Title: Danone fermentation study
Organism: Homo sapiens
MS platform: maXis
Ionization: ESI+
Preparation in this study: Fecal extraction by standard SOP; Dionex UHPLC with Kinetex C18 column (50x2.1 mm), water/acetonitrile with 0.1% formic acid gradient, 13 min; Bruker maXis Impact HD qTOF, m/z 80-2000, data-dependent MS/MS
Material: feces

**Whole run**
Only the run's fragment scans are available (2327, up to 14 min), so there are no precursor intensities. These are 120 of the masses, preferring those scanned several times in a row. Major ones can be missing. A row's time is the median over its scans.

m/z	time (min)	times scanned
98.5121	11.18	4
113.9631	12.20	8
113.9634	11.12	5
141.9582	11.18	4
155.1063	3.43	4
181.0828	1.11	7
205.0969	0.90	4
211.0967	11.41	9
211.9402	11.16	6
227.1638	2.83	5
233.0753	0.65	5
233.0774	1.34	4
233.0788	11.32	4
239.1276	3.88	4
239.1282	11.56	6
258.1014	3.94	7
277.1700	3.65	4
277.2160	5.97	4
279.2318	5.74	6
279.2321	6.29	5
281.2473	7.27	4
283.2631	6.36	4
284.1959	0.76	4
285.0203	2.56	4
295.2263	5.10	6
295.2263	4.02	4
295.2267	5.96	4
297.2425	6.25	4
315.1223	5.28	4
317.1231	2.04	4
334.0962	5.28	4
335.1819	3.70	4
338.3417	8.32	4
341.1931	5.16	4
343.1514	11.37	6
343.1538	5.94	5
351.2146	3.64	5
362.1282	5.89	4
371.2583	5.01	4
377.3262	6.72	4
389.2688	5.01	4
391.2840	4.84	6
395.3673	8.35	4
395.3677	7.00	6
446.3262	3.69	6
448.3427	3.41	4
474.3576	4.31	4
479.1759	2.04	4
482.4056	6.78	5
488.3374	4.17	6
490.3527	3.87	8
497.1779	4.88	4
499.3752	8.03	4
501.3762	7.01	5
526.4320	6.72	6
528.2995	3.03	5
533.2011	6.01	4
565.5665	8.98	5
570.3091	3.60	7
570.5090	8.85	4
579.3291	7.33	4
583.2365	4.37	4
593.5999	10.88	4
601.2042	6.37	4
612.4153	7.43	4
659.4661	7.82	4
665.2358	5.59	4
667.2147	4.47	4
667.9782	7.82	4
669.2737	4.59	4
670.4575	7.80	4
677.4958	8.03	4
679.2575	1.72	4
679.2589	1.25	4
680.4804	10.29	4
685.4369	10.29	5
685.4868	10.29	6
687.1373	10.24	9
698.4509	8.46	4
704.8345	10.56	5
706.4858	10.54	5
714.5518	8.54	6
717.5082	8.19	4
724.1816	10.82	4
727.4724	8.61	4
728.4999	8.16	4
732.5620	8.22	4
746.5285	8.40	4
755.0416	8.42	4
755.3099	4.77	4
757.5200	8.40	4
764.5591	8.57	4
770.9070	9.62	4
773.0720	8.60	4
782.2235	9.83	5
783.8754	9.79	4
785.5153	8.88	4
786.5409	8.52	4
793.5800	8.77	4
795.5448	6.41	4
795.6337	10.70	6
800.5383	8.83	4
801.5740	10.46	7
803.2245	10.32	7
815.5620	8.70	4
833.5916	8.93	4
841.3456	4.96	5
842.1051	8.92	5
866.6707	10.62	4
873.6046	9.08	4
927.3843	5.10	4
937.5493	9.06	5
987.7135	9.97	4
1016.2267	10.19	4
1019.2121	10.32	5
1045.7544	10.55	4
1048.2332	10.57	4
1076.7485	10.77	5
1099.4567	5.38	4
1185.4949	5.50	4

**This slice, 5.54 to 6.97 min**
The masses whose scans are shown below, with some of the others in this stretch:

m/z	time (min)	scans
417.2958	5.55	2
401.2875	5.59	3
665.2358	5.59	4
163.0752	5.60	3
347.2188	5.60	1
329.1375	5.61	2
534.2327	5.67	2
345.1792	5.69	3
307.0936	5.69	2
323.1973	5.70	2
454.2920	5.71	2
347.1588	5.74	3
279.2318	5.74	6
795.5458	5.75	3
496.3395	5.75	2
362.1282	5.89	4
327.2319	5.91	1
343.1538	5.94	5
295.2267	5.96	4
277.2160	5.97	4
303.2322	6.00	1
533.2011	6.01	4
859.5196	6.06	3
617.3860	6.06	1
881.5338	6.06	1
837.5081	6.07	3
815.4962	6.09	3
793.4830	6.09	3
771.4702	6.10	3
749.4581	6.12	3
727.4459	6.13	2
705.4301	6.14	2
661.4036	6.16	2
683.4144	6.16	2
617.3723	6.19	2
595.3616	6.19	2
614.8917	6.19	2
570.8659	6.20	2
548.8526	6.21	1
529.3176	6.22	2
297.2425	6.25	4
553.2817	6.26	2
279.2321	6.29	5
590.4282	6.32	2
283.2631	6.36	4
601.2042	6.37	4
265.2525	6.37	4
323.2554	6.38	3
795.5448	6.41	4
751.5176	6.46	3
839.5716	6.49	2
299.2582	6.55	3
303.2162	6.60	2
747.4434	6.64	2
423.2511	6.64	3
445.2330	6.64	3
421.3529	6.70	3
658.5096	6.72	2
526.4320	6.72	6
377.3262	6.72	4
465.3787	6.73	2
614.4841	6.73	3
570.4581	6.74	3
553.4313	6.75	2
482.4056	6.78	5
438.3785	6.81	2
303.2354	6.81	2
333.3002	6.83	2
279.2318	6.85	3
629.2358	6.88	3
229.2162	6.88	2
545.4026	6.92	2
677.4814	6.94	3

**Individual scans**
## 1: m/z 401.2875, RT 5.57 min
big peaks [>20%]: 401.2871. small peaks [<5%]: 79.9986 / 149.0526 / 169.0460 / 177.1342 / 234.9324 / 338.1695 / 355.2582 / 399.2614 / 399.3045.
Tentative composition C20H42NaO6+. This ion alone may not settle the call.

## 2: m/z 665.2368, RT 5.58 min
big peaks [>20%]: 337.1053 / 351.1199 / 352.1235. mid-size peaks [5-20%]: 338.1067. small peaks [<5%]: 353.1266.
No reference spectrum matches. Candidate ion formulas, none certain: C25H42N2NaO17+, score 0.10.

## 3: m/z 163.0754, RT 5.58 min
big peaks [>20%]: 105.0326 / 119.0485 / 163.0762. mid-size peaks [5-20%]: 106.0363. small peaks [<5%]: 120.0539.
C10H11O2+; most likely C10H10O2 as [M+H]+. No structure assigned. Confidence 0.89.
Structure candidates for C10H10O2 [M+H]+, most likely first: 1-methoxy-3-(2-methoxyethynyl)benzene, COC#Cc1cccc(OC)c1, p=37%; Benzoylacetone, CC(=O)CC(=O)c1ccccc1, p=16%; 3,4-dimethoxy-7-methylidenebicyclo[4.1.0]hepta-1,3,5-triene, C=C1c2cc(OC)c(OC)cc21, p=15%; Allyl benzoate, C=CCOC(=O)c1ccccc1, p=6%; something else, p=26%
Annotated peaks: 105.0326 C7H5O+ (loss of C3H6O); 119.0485 C8H7O+ (loss of C2H4O); 163.0762 precursor

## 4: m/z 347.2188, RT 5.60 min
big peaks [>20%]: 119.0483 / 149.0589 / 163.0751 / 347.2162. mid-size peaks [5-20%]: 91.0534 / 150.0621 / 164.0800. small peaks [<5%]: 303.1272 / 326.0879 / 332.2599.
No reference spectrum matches. Candidate ion formulas, none certain: C19H32NaO4+, score 0.28. Small ions: 91.0534 C7H7+.

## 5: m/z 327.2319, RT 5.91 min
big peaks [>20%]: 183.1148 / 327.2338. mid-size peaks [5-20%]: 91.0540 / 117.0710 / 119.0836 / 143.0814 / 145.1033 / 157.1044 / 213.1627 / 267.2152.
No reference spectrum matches. Formula: undetermined. Small ions: 91.0540 C7H7+. Often a marker: 91.0540 (benzyl or tropylium); isomers are possible.

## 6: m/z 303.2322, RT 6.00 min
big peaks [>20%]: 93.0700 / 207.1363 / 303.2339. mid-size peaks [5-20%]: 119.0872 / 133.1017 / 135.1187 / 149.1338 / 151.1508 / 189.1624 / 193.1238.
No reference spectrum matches. Formula: undetermined. Small ions: 133.1017 C10H13+, 93.0700 C7H9+.

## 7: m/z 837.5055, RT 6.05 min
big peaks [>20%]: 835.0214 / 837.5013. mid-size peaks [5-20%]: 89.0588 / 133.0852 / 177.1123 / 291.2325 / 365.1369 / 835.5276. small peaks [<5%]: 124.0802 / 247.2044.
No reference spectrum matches. Formula: undetermined. Small ions: 89.0588 C4H9O2+. Often a marker: 89.0588 (polyethylene glycol unit); isomers are possible.

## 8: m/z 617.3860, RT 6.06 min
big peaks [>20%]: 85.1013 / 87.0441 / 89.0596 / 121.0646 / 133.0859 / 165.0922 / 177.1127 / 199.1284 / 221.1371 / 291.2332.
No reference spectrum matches. Formula: undetermined. Small ions: 133.0859 C6H13O3+, 89.0596 C4H9O2+, 87.0441 C4H7O2+, 85.1013 C6H13+. Often a marker: 133.0859 (polyethylene glycol unit), 89.0596 (polyethylene glycol unit); isomers are possible.

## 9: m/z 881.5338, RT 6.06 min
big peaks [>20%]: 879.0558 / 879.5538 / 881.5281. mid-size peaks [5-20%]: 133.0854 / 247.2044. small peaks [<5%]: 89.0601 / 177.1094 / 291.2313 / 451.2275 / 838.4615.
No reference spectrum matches. Formula: undetermined. Small ions: 89.0601 C4H9O2+.

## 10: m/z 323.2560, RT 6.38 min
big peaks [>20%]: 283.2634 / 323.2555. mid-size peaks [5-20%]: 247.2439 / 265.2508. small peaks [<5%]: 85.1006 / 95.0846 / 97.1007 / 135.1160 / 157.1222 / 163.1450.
Tentative composition C18H36NaO3+. Confidence 0.85.
Annotated peaks: 85.1006 C6H13+; 95.0846 C7H11+; 97.1007 C7H13+; 135.1160 C10H15+; 157.1222 C9H17O2+ (loss of C9H19NaO); 265.2508 C16H34NaO+ (loss of C2H2O2); 283.2634 C18H35O2+ (loss of HNaO); 323.2555 precursor

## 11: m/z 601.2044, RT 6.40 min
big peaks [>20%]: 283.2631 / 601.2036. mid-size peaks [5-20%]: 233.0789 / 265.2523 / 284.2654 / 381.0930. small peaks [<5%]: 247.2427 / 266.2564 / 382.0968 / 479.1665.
Tentative composition C32H34NaO10+. This scan alone may not settle the call.

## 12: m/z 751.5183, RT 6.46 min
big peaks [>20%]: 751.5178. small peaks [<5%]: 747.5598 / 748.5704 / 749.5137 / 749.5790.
Tentative composition C37H76NaO13+. This ion alone may not settle the call.

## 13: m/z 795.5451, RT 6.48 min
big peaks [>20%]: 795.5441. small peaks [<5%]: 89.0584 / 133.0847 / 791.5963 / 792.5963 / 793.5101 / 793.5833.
Tentative composition C39H80NaO14+. This ion alone may not settle the call.

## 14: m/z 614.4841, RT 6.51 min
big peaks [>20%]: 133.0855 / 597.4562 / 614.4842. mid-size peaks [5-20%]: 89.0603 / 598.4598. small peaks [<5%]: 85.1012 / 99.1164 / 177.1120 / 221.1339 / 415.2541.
Tentatively CCCCCCCCCCCCCOCCOCCOCCOCCOCCOCCOCCOCCOCCO or a related isomer (C31H64O10, [M+NH4]+). Confidence 0.51.
Structure candidates for C31H64O10 [M+NH4]+, most likely first: CCCCCCCCCCCCCOCCOCCOCCOCCOCCOCCOCCOCCOCCO, p=37%; CC(C)CCCCCCCCCCOCCOCCOCCOCCOCCOCCOCCOCCOCCO, p=6%; CCCCCCCCCCC(C)COCCOCCOCCOCCOCCOCCOCCOCCOCCO, p=4%; something else, p=53%
Annotated peaks: 85.1012 C6H13+; 89.0603 C4H9O2+; 99.1164 C7H15+; 133.0855 C6H13O3+; 177.1120 C8H17O4+; 415.2541 C18H39O10+ (loss of C13H29N); 597.4562 C31H65O10+ (loss of NH3); 614.4842 precursor

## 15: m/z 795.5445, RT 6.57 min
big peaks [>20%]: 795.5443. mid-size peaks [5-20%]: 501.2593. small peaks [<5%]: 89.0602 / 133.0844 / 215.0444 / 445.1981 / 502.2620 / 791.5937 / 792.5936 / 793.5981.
Tentative composition C39H80NaO14+. This ion alone may not settle the call.

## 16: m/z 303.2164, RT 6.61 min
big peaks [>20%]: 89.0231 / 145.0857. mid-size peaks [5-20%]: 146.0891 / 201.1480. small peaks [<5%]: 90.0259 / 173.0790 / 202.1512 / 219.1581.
[M+H]+ of C16H30O5, probably dibutyl 2-butoxybutanedioate, CCCCOC(=O)CC(OCCCC)C(=O)OCCCC. Confidence 0.72.
Structure candidates for C16H30O5 [M+H]+, most likely first: dibutyl 2-butoxybutanedioate, CCCCOC(=O)CC(OCCCC)C(=O)OCCCC, p=72%; bis(2-methylpropyl) 2-(2-methylpropoxy)butanedioate, CC(C)COC(=O)CC(OCC(C)C)C(=O)OCC(C)C, p=3%; something else, p=25%
Annotated peaks: 89.0231 C3H5O3+; 145.0857 C7H13O3+ (loss of C9H18O2); 201.1480 C11H21O3+ (loss of C5H10O2)

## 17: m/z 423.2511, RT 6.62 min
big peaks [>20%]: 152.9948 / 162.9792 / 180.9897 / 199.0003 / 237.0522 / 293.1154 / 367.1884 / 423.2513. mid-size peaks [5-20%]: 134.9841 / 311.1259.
[M+H]+ of C20H39O7P, probably dibutyl 2-dibutoxyphosphorylbutanedioate, CCCCOC(=O)CC(C(=O)OCCCC)P(=O)(OCCCC)OCCCC. Confidence 0.76.
Structure candidates for C20H39O7P [M+H]+, most likely first: dibutyl 2-dibutoxyphosphorylbutanedioate, CCCCOC(=O)CC(C(=O)OCCCC)P(=O)(OCCCC)OCCCC, p=76%; something else, p=24%
Annotated peaks: 134.9841 C3H4O4P+; 152.9948 C3H6O5P+; 162.9792 C4H4O5P+; 180.9897 C4H6O6P+; 199.0003 C4H8O7P+; 237.0522 C8H14O6P+ (loss of C12H26O); 293.1154 C12H22O6P+ (loss of C8H18O); 311.1259 C12H24O7P+ (loss of C8H16); 367.1884 C16H32O7P+ (loss of C4H8); 423.2513 precursor

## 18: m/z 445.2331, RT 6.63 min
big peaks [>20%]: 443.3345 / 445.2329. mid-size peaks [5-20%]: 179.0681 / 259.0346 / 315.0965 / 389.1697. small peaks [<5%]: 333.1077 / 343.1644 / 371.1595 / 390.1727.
Appears at about the same time as scan 17, and together they fit one molecule, C20H39O7P, as [M+H]+ there and [M+Na]+ here. The ion is then C20H39NaO7P+.

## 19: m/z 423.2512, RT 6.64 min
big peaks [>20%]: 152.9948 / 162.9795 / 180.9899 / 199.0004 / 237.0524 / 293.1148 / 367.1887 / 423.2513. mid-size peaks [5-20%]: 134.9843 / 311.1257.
[M+H]+ of C20H39O7P, probably dibutyl 2-dibutoxyphosphorylbutanedioate, CCCCOC(=O)CC(C(=O)OCCCC)P(=O)(OCCCC)OCCCC. Confidence 0.76.
Structure candidates for C20H39O7P [M+H]+, most likely first: dibutyl 2-dibutoxyphosphorylbutanedioate, CCCCOC(=O)CC(C(=O)OCCCC)P(=O)(OCCCC)OCCCC, p=76%; something else, p=24%
Annotated peaks: 134.9843 C3H4O4P+; 152.9948 C3H6O5P+; 162.9795 C4H4O5P+; 180.9899 C4H6O6P+; 199.0004 C4H8O7P+; 237.0524 C8H14O6P+ (loss of C12H26O); 293.1148 C12H22O6P+ (loss of C8H18O); 311.1257 C12H24O7P+ (loss of C8H16); 367.1887 C16H32O7P+ (loss of C4H8); 423.2513 precursor

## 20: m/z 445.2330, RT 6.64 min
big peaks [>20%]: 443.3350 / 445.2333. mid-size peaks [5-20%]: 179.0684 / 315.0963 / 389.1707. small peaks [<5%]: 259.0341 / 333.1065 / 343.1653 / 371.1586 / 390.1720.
Comes out with scan 17, and together they fit one molecule, C20H39O7P, as [M+H]+ there and [M+Na]+ here. That would make the ion C20H39NaO7P+.

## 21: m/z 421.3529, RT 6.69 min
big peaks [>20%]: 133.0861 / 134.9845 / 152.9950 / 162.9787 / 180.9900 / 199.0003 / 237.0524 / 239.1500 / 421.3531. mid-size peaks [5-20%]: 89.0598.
C23H49O6+; most likely C23H48O6 as [M+H]+. No structure assigned. Much of the strong signal is not assigned to this ion.

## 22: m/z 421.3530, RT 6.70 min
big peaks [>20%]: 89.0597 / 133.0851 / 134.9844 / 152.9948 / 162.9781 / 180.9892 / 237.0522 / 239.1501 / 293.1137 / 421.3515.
C23H49O6+; most likely C23H48O6 as [M+H]+. No structure assigned. Much of the strong signal is not assigned to this ion.

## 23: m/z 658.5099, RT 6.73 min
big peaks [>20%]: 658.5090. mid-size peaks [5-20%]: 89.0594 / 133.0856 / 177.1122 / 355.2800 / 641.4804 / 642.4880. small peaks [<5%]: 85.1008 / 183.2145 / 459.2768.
Tentatively C13-Alcohol-10-ethoxylate, CCCCCCCCCCCCCOCCOCCOCCOCCOCCOCCOCCOCCOCCOCCO or a related isomer (C33H68O11, [M+NH4]+). Confidence 0.52.
Structure candidates for C33H68O11 [M+NH4]+, most likely first: C13-Alcohol-10-ethoxylate, CCCCCCCCCCCCCOCCOCCOCCOCCOCCOCCOCCOCCOCCOCCO, p=40%; CC(C)CCCCCCCCCCOCCOCCOCCOCCOCCOCCOCCOCCOCCOCCO, p=7%; something else, p=53%
Annotated peaks: 85.1008 C6H13+; 89.0594 C4H9O2+; 133.0856 C6H13O3+; 177.1122 C8H17O4+; 641.4804 C33H69O11+ (loss of NH3); 658.5090 precursor

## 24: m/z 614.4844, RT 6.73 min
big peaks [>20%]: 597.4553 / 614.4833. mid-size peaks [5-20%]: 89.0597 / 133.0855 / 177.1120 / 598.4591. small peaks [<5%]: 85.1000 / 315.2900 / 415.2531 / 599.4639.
Tentatively CCCCCCCCCCCCCOCCOCCOCCOCCOCCOCCOCCOCCOCCO or a related isomer (C31H64O10, [M+NH4]+). Confidence 0.51.
Structure candidates for C31H64O10 [M+NH4]+, most likely first: CCCCCCCCCCCCCOCCOCCOCCOCCOCCOCCOCCOCCOCCO, p=37%; CC(C)CCCCCCCCCCOCCOCCOCCOCCOCCOCCOCCOCCOCCO, p=6%; CCCCCCCCCCC(C)COCCOCCOCCOCCOCCOCCOCCOCCOCCO, p=4%; something else, p=53%
Annotated peaks: 89.0597 C4H9O2+; 133.0855 C6H13O3+; 177.1120 C8H17O4+; 315.2900 C19H39O3+; 415.2531 C18H39O10+ (loss of C13H29N); 597.4553 C31H65O10+ (loss of NH3); 614.4833 precursor

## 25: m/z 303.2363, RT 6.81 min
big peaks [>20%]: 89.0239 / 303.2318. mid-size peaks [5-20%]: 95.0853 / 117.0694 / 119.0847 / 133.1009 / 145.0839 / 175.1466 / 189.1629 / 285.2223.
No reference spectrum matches. Formula: undetermined. Small ions: 95.0853 C7H11+, 89.0239 C3H5O3+.

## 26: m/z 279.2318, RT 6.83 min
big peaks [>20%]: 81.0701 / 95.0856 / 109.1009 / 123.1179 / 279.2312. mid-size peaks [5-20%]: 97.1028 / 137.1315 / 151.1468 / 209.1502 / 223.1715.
Composition C18H31O2+; not identified further. This scan alone may not settle the call. Confidence 0.95.
Annotated peaks: 81.0701 C6H9+ (loss of C12H22O2); 95.0856 C7H11+ (loss of C11H20O2); 109.1009 C8H13+ (loss of C10H18O2); 137.1315 C10H17+ (loss of C8H14O2); 279.2312 precursor

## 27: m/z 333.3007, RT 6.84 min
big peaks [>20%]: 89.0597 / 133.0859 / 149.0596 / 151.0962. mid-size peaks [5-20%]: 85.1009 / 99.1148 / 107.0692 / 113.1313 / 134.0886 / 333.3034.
Tentatively 2-[2-(2-tridecoxyethoxy)ethoxy]ethanol, CCCCCCCCCCCCCOCCOCCOCCO or a related isomer (C19H40O4, [M+H]+). Confidence 0.51.
Structure candidates for C19H40O4 [M+H]+, most likely first: 2-[2-(2-tridecoxyethoxy)ethoxy]ethanol, CCCCCCCCCCCCCOCCOCCOCCO, p=41%; something else, p=59%
Annotated peaks: 85.1009 C6H13+; 107.0692 C4H11O3+; 151.0962 C6H15O4+ (loss of C13H26); 333.3034 precursor

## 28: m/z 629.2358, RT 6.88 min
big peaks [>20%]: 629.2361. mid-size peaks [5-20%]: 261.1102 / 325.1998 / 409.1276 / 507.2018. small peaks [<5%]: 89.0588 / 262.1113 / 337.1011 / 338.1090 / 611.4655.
Tentative composition C34H38NaO10+. Confidence 0.65.
Annotated peaks: 261.1102 C13H18NaO4+; 338.1090 C27H14+•; 507.2018 C29H31O8+ (loss of C5H7NaO2); 629.2361 precursor

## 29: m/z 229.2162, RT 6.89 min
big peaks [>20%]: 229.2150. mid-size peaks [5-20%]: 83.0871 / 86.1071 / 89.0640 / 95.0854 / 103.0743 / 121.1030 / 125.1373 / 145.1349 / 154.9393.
Composition C14H29O2+; not identified further.

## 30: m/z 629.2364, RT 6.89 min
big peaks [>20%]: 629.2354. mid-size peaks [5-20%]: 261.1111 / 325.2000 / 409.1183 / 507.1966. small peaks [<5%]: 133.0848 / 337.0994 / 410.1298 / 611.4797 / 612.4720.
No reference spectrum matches. Formula: undetermined.

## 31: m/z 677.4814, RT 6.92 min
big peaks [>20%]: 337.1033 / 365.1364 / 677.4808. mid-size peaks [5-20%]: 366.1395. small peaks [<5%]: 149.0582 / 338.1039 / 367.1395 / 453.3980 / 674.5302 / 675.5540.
Tentative composition C34H70NaO11+. This ion alone may not settle the call.

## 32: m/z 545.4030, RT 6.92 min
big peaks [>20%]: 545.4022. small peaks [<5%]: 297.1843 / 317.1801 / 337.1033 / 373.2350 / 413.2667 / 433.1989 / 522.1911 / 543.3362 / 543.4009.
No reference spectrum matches. Formula: undetermined.

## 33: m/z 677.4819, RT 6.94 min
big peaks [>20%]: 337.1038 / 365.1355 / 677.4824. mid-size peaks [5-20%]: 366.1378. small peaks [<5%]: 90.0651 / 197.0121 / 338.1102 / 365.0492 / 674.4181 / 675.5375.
Tentative composition C34H70NaO11+. This ion alone may not settle the call.

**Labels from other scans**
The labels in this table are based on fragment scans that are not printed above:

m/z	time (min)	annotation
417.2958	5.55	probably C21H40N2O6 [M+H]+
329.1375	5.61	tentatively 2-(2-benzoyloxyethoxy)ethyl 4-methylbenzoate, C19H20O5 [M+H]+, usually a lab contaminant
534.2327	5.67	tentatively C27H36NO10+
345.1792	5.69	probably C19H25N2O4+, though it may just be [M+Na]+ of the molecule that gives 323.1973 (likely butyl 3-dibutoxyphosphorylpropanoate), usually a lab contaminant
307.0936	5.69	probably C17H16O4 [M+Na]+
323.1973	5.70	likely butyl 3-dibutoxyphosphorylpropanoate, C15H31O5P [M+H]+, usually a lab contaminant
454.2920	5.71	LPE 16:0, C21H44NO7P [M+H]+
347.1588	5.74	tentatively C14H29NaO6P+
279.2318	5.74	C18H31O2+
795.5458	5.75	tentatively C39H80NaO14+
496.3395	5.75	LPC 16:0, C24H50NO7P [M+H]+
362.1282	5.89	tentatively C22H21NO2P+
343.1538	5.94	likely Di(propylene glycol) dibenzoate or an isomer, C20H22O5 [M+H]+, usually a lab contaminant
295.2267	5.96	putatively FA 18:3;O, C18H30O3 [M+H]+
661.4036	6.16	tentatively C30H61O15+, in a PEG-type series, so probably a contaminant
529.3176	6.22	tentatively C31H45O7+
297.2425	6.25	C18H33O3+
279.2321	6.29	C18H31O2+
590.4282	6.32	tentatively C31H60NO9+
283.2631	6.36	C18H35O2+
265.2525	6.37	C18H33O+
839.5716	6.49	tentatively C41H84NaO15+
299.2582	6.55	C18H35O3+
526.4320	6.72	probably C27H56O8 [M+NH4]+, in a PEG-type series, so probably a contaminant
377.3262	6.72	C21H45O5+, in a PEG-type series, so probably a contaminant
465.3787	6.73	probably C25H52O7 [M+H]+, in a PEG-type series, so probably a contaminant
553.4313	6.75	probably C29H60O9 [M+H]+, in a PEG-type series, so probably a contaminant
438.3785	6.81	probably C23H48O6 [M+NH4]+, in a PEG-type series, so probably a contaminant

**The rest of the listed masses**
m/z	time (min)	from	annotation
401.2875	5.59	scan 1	tentatively C20H42NaO6+
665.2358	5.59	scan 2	unlabelled
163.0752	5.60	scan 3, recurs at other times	probably C10H10O2 [M+H]+ (perhaps background, or a peak's tail)
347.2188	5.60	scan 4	unlabelled
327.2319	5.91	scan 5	unlabelled
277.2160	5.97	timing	probably [M+H-H2O]+ of the molecule that gives 295.2267 (putatively FA 18:3;O)
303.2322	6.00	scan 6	unlabelled
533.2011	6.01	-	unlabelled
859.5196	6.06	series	probably a PEG-type polymer or detergent, one of a series 44.026 Da apart in neutral mass
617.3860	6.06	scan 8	unlabelled
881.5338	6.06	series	probably a PEG-type polymer or detergent, one of a series 44.026 Da apart in neutral mass
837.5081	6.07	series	probably a PEG-type polymer or detergent, one of a series 44.026 Da apart in neutral mass
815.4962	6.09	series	probably a PEG-type polymer or detergent, one of a series 44.026 Da apart in neutral mass
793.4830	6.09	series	probably a PEG-type polymer or detergent, one of a series 44.026 Da apart in neutral mass
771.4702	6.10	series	probably a PEG-type polymer or detergent, one of a series 44.026 Da apart in neutral mass
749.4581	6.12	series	probably a PEG-type polymer or detergent, one of a series 44.026 Da apart in neutral mass
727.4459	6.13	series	probably a PEG-type polymer or detergent, one of a series 44.026 Da apart in neutral mass
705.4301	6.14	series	probably a PEG-type polymer or detergent, one of a series 44.026 Da apart in neutral mass
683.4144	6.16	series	probably a PEG-type polymer or detergent, one of a series 44.026 Da apart in neutral mass
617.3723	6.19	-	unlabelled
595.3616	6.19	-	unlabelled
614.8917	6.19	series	probably a PEG-type polymer or detergent, one of a series 44.026 Da apart in neutral mass
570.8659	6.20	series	probably a PEG-type polymer or detergent, one of a series 44.026 Da apart in neutral mass
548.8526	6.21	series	probably a PEG-type polymer or detergent, one of a series 44.026 Da apart in neutral mass
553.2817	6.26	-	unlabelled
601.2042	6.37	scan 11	tentatively C32H34NaO10+
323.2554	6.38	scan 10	tentatively C18H36NaO3+
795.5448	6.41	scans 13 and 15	tentatively C39H80NaO14+
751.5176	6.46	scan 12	tentatively C37H76NaO13+
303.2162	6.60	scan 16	likely dibutyl 2-butoxybutanedioate, C16H30O5 [M+H]+, usually a lab contaminant
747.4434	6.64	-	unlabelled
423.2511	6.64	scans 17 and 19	likely dibutyl 2-dibutoxyphosphorylbutanedioate, C20H39O7P [M+H]+, usually a lab contaminant
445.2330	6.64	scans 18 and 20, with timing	probably [M+Na]+ of the molecule that gives 423.2511 (likely dibutyl 2-dibutoxyphosphorylbutanedioate), usually a lab contaminant
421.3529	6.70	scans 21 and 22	probably C23H48O6 [M+H]+ (the spectrum may be mixed), in a PEG-type series, so probably a contaminant
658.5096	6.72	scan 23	tentatively C13-Alcohol-10-ethoxylate or an isomer, C33H68O11 [M+NH4]+, usually a lab contaminant
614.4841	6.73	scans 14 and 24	tentatively CCCCCCCCCCCCCOCCOCCOCCOCCOCCOCCOCCOCCOCCO or an isomer, C31H64O10 [M+NH4]+, usually a lab contaminant
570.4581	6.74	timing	probably [M+NH4]+ of the molecule that gives 553.4313 (C29H60O9), in a PEG-type series, so probably a contaminant
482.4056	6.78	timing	probably [M+NH4]+ of the molecule that gives 465.3787 (C25H52O7), in a PEG-type series, so probably a contaminant
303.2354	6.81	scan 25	unlabelled
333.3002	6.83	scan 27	tentatively 2-[2-(2-tridecoxyethoxy)ethoxy]ethanol or an isomer, C19H40O4 [M+H]+, usually a lab contaminant
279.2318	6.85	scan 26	probably C18H31O2+
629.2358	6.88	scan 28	tentatively C34H38NaO10+
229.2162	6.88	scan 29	probably C14H29O2+
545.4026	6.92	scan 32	unlabelled
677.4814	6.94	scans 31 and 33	tentatively C34H70NaO11+

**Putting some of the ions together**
- At 5.96 min, 2 masses probably come from one molecule, putatively FA 18:3;O (C18H30O3): 295.2267 [M+H]+ and 277.2160 [M+H-H2O]+.
- At 6.64 min, 2 masses probably come from one molecule, likely dibutyl 2-dibutoxyphosphorylbutanedioate (C20H39O7P), usually a lab contaminant: 423.2511 [M+H]+ and 445.2330 [M+Na]+.
- At 6.73 min, 2 masses probably come from one molecule, C25H52O7, in a PEG-type series, so probably a contaminant: 465.3787 [M+H]+ and 482.4056 [M+NH4]+.
- At 6.75 min, 2 masses probably come from one molecule, C29H60O9, in a PEG-type series, so probably a contaminant: 553.4313 [M+H]+ and 570.4581 [M+NH4]+.